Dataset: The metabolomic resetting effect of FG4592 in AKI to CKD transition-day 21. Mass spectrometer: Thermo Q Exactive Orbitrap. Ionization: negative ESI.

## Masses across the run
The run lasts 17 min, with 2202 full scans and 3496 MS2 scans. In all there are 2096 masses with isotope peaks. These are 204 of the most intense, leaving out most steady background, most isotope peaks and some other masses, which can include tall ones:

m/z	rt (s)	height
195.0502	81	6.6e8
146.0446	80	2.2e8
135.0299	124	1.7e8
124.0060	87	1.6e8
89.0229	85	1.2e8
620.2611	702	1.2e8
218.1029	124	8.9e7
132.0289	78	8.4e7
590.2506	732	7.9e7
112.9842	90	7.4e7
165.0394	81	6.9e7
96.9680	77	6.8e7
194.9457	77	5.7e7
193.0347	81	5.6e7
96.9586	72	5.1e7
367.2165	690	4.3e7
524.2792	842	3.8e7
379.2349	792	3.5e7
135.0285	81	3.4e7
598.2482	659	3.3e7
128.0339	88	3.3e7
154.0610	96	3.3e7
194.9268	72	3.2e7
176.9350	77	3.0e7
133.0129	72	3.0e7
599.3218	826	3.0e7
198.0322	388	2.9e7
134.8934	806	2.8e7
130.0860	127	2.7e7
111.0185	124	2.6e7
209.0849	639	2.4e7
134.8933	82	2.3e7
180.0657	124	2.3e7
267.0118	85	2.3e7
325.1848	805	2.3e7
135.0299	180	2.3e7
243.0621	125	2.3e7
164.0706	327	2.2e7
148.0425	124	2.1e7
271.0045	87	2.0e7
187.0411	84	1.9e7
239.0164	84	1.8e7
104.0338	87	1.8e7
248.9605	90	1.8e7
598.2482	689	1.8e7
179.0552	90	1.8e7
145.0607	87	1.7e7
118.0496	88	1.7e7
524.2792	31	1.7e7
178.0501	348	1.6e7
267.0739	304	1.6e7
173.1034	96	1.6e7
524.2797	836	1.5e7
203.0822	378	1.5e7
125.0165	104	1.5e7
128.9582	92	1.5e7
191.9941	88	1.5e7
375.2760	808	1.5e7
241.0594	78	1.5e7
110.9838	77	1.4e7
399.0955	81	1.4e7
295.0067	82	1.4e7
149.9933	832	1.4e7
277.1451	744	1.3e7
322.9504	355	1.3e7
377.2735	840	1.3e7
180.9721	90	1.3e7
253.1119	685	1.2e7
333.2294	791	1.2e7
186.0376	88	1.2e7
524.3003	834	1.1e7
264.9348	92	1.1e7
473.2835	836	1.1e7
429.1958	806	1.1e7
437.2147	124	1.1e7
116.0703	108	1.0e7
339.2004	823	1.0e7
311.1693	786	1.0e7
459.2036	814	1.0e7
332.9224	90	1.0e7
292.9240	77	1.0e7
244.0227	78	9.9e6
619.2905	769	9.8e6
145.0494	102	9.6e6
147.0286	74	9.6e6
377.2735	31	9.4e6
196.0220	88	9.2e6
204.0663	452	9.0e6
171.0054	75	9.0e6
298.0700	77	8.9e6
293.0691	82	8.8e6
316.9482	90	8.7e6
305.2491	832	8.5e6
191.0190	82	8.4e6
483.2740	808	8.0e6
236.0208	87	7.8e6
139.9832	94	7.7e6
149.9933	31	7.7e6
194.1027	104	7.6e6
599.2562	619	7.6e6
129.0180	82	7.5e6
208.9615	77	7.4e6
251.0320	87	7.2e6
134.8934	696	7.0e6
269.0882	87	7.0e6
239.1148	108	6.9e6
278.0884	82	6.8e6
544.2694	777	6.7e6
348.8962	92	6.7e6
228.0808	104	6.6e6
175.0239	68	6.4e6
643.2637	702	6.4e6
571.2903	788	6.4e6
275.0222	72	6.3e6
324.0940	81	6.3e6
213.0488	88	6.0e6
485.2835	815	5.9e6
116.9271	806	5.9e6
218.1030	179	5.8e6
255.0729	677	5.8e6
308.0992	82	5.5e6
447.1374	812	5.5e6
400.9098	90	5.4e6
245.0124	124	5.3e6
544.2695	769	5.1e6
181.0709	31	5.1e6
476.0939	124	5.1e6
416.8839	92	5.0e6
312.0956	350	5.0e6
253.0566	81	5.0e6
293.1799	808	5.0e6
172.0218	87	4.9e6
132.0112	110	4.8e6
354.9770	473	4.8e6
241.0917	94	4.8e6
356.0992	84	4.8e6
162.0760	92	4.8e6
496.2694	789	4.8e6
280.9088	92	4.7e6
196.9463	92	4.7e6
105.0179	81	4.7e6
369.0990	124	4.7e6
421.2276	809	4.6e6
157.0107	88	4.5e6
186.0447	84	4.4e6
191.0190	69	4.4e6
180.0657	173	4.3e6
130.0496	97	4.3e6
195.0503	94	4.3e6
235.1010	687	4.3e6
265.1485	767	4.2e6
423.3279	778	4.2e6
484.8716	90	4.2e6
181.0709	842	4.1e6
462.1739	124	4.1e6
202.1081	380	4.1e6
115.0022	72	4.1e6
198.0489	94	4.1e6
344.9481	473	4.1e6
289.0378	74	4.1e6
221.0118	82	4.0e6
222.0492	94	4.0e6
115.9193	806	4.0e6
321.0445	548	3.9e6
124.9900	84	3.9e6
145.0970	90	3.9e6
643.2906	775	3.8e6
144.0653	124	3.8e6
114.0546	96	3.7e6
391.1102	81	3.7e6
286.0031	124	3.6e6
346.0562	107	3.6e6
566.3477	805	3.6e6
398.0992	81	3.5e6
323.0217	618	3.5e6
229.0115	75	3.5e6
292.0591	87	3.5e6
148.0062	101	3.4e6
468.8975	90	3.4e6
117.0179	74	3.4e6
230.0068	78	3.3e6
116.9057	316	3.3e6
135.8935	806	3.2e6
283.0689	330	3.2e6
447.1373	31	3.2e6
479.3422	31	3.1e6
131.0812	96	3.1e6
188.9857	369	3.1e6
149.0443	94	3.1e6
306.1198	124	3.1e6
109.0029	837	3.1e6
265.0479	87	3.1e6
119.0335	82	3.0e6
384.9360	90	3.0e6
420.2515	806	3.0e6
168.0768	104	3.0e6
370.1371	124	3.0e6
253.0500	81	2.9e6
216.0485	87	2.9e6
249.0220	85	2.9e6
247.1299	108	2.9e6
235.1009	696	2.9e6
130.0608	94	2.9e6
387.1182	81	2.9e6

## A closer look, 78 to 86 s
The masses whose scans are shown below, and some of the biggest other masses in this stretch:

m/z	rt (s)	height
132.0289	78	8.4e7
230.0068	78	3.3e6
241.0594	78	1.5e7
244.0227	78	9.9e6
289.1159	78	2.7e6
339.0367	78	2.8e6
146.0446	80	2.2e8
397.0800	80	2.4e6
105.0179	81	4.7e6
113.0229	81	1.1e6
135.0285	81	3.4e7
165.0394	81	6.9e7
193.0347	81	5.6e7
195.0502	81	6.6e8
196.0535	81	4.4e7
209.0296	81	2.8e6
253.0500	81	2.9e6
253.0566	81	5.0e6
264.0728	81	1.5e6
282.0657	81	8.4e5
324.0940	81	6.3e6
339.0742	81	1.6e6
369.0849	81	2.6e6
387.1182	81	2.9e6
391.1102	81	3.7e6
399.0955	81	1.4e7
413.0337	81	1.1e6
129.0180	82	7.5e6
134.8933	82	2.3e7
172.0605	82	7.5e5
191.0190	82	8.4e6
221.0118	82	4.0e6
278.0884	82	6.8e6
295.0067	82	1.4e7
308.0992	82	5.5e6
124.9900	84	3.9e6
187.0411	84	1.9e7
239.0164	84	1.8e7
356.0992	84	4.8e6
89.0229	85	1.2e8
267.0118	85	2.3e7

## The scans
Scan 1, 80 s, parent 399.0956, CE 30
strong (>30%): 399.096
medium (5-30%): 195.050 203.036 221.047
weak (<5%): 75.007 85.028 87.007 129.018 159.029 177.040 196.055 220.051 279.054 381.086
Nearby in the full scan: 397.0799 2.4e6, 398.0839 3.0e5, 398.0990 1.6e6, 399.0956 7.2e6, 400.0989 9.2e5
By mass alone: 75.007 C2H3O3-. Formula candidates: C15H19N4O7S-, score 0.31; C23H15N2O5-, score 0.08. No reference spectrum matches.

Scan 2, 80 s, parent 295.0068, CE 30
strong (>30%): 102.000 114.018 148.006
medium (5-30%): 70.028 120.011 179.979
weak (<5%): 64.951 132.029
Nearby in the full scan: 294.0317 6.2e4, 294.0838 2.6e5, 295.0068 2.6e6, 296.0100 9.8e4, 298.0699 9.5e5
C8H11N2O6S2-; most likely C8H12N2O6S2 as [M-H]-. No structure assigned. Confidence 0.98. Class: Carboxylic acids and derivatives.
Candidates for C8H12N2O6S2 [M-H]-, with the chance of each: O=CNC(CSSCC(NC=O)C(=O)O)C(=O)O 0.48 | O=CNC(CSSCC(C=O)NC(=O)O)C(=O)O 0.12 | NC(CSSCC(C(=O)O)N(C=O)C=O)C(=O)O 0.06 | none of these 0.34
Fragment ions: m/z 179.979 C4H6NO3S2- | m/z 148.006 C4H6NO3S- | m/z 132.029 C4H6NO4- | m/z 120.011 C3H6NO2S- | m/z 114.018 C4H4NO3- | m/z 102.000 C3H4NOS- | m/z 70.028 C3H4NO- | m/z 64.951 HS2-

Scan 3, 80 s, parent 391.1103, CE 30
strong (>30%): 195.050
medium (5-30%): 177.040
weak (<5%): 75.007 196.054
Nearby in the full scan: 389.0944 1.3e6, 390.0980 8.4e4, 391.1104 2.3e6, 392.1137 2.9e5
Ion formula C12H23O14-; adduct and structure open. Confidence 0.98.
Fragment ions: m/z 195.050 C6H11O7- | m/z 177.040 C6H9O6- | m/z 75.007 C2H3O3-

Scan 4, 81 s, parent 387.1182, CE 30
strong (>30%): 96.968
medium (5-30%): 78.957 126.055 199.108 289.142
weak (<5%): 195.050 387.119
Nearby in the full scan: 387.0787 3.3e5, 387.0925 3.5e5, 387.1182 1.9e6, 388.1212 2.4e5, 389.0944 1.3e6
C12H24N2O10P-; most likely C12H25N2O10P as [M-H]-. No structure assigned. Confidence 0.97.
Fragment ions: m/z 126.055 C6H8NO2- | m/z 96.968 H2O4P- | m/z 78.957 O3P-

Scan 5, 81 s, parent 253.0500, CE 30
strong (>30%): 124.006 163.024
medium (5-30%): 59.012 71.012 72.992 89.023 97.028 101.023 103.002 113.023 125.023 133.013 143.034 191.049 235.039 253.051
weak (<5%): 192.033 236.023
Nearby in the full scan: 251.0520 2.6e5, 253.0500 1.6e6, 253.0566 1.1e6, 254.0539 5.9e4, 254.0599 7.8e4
Best ion formula, uncertain: C8H14O7P-. May be an in-source fragment. Confidence 0.80.
Fragment ions: m/z 143.034 C6H7O4- | m/z 125.023 C6H5O3- | m/z 113.023 C5H5O3- | m/z 103.002 C3H3O4- | m/z 101.023 C4H5O3- | m/z 97.028 C5H5O2- | m/z 89.023 C3H5O3- | m/z 72.992 C2HO3- | m/z 71.012 C3H3O2- | m/z 59.012 C2H3O2-

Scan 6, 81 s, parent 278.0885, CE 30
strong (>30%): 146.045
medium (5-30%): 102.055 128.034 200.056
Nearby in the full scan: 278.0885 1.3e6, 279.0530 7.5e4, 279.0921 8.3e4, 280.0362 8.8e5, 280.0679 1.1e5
C10H16NO8-; most likely C10H17NO8 as [M-H]-. No structure assigned. Confidence 0.98.
Fragment ions: m/z 200.056 C8H10NO5- | m/z 146.045 C5H8NO4- | m/z 128.034 C5H6NO3- | m/z 102.055 C4H8NO2-

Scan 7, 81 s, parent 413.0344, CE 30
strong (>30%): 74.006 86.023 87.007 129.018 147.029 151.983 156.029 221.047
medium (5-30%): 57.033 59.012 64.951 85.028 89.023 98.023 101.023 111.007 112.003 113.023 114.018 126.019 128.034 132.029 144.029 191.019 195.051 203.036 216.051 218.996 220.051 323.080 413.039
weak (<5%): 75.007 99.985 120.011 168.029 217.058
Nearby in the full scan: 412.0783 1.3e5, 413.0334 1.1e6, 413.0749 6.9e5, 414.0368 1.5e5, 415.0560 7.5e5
By mass alone: 114.018 C4H4NO3-, 112.003 C4H2NO3-, 89.023 C3H5O3-, 87.007 C3H3O3-, 86.023 C3H4NO2-, 59.012 C2H3O2-, 57.033 C3H5O-. No formula scored well. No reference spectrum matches.

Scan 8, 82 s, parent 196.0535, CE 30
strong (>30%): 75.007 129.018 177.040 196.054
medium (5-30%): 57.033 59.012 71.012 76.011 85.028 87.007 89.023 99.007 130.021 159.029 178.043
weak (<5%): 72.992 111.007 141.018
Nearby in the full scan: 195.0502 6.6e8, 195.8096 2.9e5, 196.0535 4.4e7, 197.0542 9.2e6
Tentatively Gluconic acid, O=C(O)C(O)C(O)C(O)C(O)CO or a related isomer (C6H12O7, [M-H]-). What was isolated is the M+1 isotope of that ion. Confidence 0.60.

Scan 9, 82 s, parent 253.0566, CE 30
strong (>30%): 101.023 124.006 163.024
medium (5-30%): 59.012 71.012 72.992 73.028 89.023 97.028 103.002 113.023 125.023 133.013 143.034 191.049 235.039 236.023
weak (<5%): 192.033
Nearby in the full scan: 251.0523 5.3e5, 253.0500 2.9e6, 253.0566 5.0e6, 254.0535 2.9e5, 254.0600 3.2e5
Ion formula C8H13O9-; adduct and structure open. Confidence 0.98. Class: Organooxygen compounds. This ion alone may not settle the call.
Fragment ions: m/z 163.024 C5H7O6- | m/z 143.034 C6H7O4- | m/z 133.013 C4H5O5- | m/z 125.023 C6H5O3- | m/z 113.023 C5H5O3- | m/z 103.002 C3H3O4- | m/z 101.023 C4H5O3- | m/z 97.028 C5H5O2- | m/z 89.023 C3H5O3- | m/z 73.028 C3H5O2- | m/z 72.992 C2HO3- | m/z 71.012 C3H3O2- | m/z 59.012 C2H3O2-

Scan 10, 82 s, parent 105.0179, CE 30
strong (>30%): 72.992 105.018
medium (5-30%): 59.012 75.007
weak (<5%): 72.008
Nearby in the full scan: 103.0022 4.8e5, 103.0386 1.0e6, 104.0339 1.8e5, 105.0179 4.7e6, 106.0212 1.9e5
Best ion formula, uncertain: C3H5O4-. Confidence 0.85.
Fragment ions: m/z 105.018 precursor | m/z 75.007 C2H3O3- | m/z 72.992 C2HO3- | m/z 59.012 C2H3O2-

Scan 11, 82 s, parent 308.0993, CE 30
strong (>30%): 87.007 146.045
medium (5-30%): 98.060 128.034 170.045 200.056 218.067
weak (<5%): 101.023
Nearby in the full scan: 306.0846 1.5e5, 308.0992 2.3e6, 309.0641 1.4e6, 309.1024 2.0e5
[M-H]- of C11H19NO9. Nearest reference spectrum N-acetylneuraminate, OC1CC(O)(C(=O)O)OC(C(O)C(O)CO)C1NC(C)=O; the fit is partial, so an isomer is as likely. The spectrum does not separate it from Aceneuramic acid (CC(=O)NC(C(O)CC(=O)C(=O)O)C(O)C(O)C(O)CO).
Fragment ions: m/z 170.045 C7H8NO4- | m/z 101.023 C4H5O3- | m/z 98.060 C5H8NO- | m/z 87.007 C3H3O3-

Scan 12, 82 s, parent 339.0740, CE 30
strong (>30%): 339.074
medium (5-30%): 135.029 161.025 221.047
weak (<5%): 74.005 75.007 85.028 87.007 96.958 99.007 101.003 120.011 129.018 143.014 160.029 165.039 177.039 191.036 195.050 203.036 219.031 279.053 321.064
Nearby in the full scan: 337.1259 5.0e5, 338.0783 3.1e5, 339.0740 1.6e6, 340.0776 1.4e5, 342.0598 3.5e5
By mass alone: 87.007 C3H3O3-, 75.007 C2H3O3-. Formula candidates: C13H15N4O5S-, score 0.14. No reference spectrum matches.

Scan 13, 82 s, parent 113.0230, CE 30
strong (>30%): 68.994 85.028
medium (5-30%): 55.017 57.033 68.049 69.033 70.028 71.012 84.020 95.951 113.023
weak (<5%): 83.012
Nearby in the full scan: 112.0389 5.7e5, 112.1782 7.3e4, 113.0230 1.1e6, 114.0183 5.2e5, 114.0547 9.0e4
C5H5O3-; most likely C5H6O3 as [M-H]-. No structure assigned. Confidence 0.85.
Candidates for C5H6O3 [M-H]-, with the chance of each: CC1=C(O)C(=O)CO1 0.39 | 2-methyloxolane-3,4-dione, CC1OCC(=O)C1=O 0.06 | 3-hydroxy-2H-pyran-5-one, O=C1C=C(O)COC1 0.04 | none of these 0.51
Fragment ions: m/z 113.023 precursor | m/z 85.028 C4H5O2- | m/z 83.012 C4H3O2- | m/z 71.012 C3H3O2- | m/z 69.033 C4H5O- | m/z 57.033 C3H5O- | m/z 55.017 C3H3O-

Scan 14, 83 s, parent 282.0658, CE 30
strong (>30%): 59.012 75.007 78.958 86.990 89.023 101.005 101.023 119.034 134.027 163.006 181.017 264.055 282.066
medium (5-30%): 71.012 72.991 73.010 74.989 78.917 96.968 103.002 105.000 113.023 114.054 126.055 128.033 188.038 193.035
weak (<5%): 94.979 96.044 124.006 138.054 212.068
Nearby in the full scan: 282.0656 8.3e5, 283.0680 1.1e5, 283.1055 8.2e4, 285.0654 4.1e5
Mass differences fit H2O to 264.055. By mass alone: 103.002 C3H3O4-, 89.023 C3H5O3-, 75.007 C2H3O3-, 72.991 C2HO3-, 71.012 C3H3O2-, 59.012 C2H3O2-. No formula scored well. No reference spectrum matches.

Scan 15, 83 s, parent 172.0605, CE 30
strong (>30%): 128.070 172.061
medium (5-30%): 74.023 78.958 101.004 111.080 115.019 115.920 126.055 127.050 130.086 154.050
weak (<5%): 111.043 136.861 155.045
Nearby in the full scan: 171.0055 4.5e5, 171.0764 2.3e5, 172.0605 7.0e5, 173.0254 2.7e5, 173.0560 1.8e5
Ion formula C7H10NO4-; adduct and structure open. A better scan would help confirm this. Confidence 0.97.
Fragment ions: m/z 172.061 precursor | m/z 154.050 C7H8NO3- | m/z 128.070 C6H10NO2- | m/z 126.055 C6H8NO2- | m/z 111.043 C6H7O2- | m/z 74.023 C2H4NO2-

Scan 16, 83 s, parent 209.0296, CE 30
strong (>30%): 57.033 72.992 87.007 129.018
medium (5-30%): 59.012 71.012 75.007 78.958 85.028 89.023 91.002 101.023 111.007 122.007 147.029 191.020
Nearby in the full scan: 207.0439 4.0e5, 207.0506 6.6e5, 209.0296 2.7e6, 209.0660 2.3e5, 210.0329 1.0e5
Ion formula C6H9O8-; adduct and structure open. Confidence 1.00.
Fragment ions: m/z 191.020 C6H7O7- | m/z 147.029 C5H7O5- | m/z 129.018 C5H5O4- | m/z 111.007 C5H3O3- | m/z 101.023 C4H5O3- | m/z 91.002 C2H3O4- | m/z 89.023 C3H5O3- | m/z 87.007 C3H3O3- | m/z 85.028 C4H5O2- | m/z 75.007 C2H3O3- | m/z 72.992 C2HO3- | m/z 71.012 C3H3O2- | m/z 59.012 C2H3O2- | m/z 57.033 C3H5O-

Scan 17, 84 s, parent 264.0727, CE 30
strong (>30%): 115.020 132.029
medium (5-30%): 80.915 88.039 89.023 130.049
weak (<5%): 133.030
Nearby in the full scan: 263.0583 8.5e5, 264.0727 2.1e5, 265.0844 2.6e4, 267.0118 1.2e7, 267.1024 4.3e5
Best ion formula, uncertain: C9H14NO8-. This ion alone may not settle the call. Confidence 0.85.
Fragment ions: m/z 132.029 C4H6NO4- | m/z 130.049 C5H8NO3- | m/z 89.023 C3H5O3- | m/z 88.039 C3H6NO2-

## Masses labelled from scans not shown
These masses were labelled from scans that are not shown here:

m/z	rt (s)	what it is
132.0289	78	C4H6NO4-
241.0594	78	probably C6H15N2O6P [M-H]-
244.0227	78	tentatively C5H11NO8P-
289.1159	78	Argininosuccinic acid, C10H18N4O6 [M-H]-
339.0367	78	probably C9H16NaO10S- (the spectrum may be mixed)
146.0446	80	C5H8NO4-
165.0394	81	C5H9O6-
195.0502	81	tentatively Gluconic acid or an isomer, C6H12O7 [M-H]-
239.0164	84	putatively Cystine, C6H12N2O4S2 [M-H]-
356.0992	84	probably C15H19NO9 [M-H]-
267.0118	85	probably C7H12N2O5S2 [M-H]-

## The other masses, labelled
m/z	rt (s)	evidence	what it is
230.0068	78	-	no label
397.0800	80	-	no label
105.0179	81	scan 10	tentatively C3H5O4-
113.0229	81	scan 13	probably C5H6O3 [M-H]-
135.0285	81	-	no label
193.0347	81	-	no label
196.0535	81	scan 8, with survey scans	probably an isotope peak of 195.0502
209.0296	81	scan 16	C6H9O8-
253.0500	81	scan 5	tentatively C8H14O7P-
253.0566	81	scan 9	probably C8H13O9-
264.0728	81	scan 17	tentatively C9H14NO8-
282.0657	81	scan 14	no label
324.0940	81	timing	probably [M+HCOO]- of the molecule that gives 278.0884 (C10H17NO8)
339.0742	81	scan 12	no label
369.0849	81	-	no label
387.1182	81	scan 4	probably C12H25N2O10P [M-H]-
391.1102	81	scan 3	C12H23O14-
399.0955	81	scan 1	no label
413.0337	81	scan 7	no label
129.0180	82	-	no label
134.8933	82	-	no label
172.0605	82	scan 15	probably C7H10NO4-
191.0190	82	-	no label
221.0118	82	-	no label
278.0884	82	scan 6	probably C10H17NO8 [M-H]-
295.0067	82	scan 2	probably C8H12N2O6S2 [M-H]-
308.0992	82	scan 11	tentatively N-acetylneuraminate or an isomer, C11H19NO9 [M-H]-
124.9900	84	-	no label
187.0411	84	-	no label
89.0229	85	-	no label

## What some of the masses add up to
- At 82 s, 2 masses probably come from one molecule, C10H17NO8: 278.0884 [M-H]- and 324.0940 [M+HCOO]-.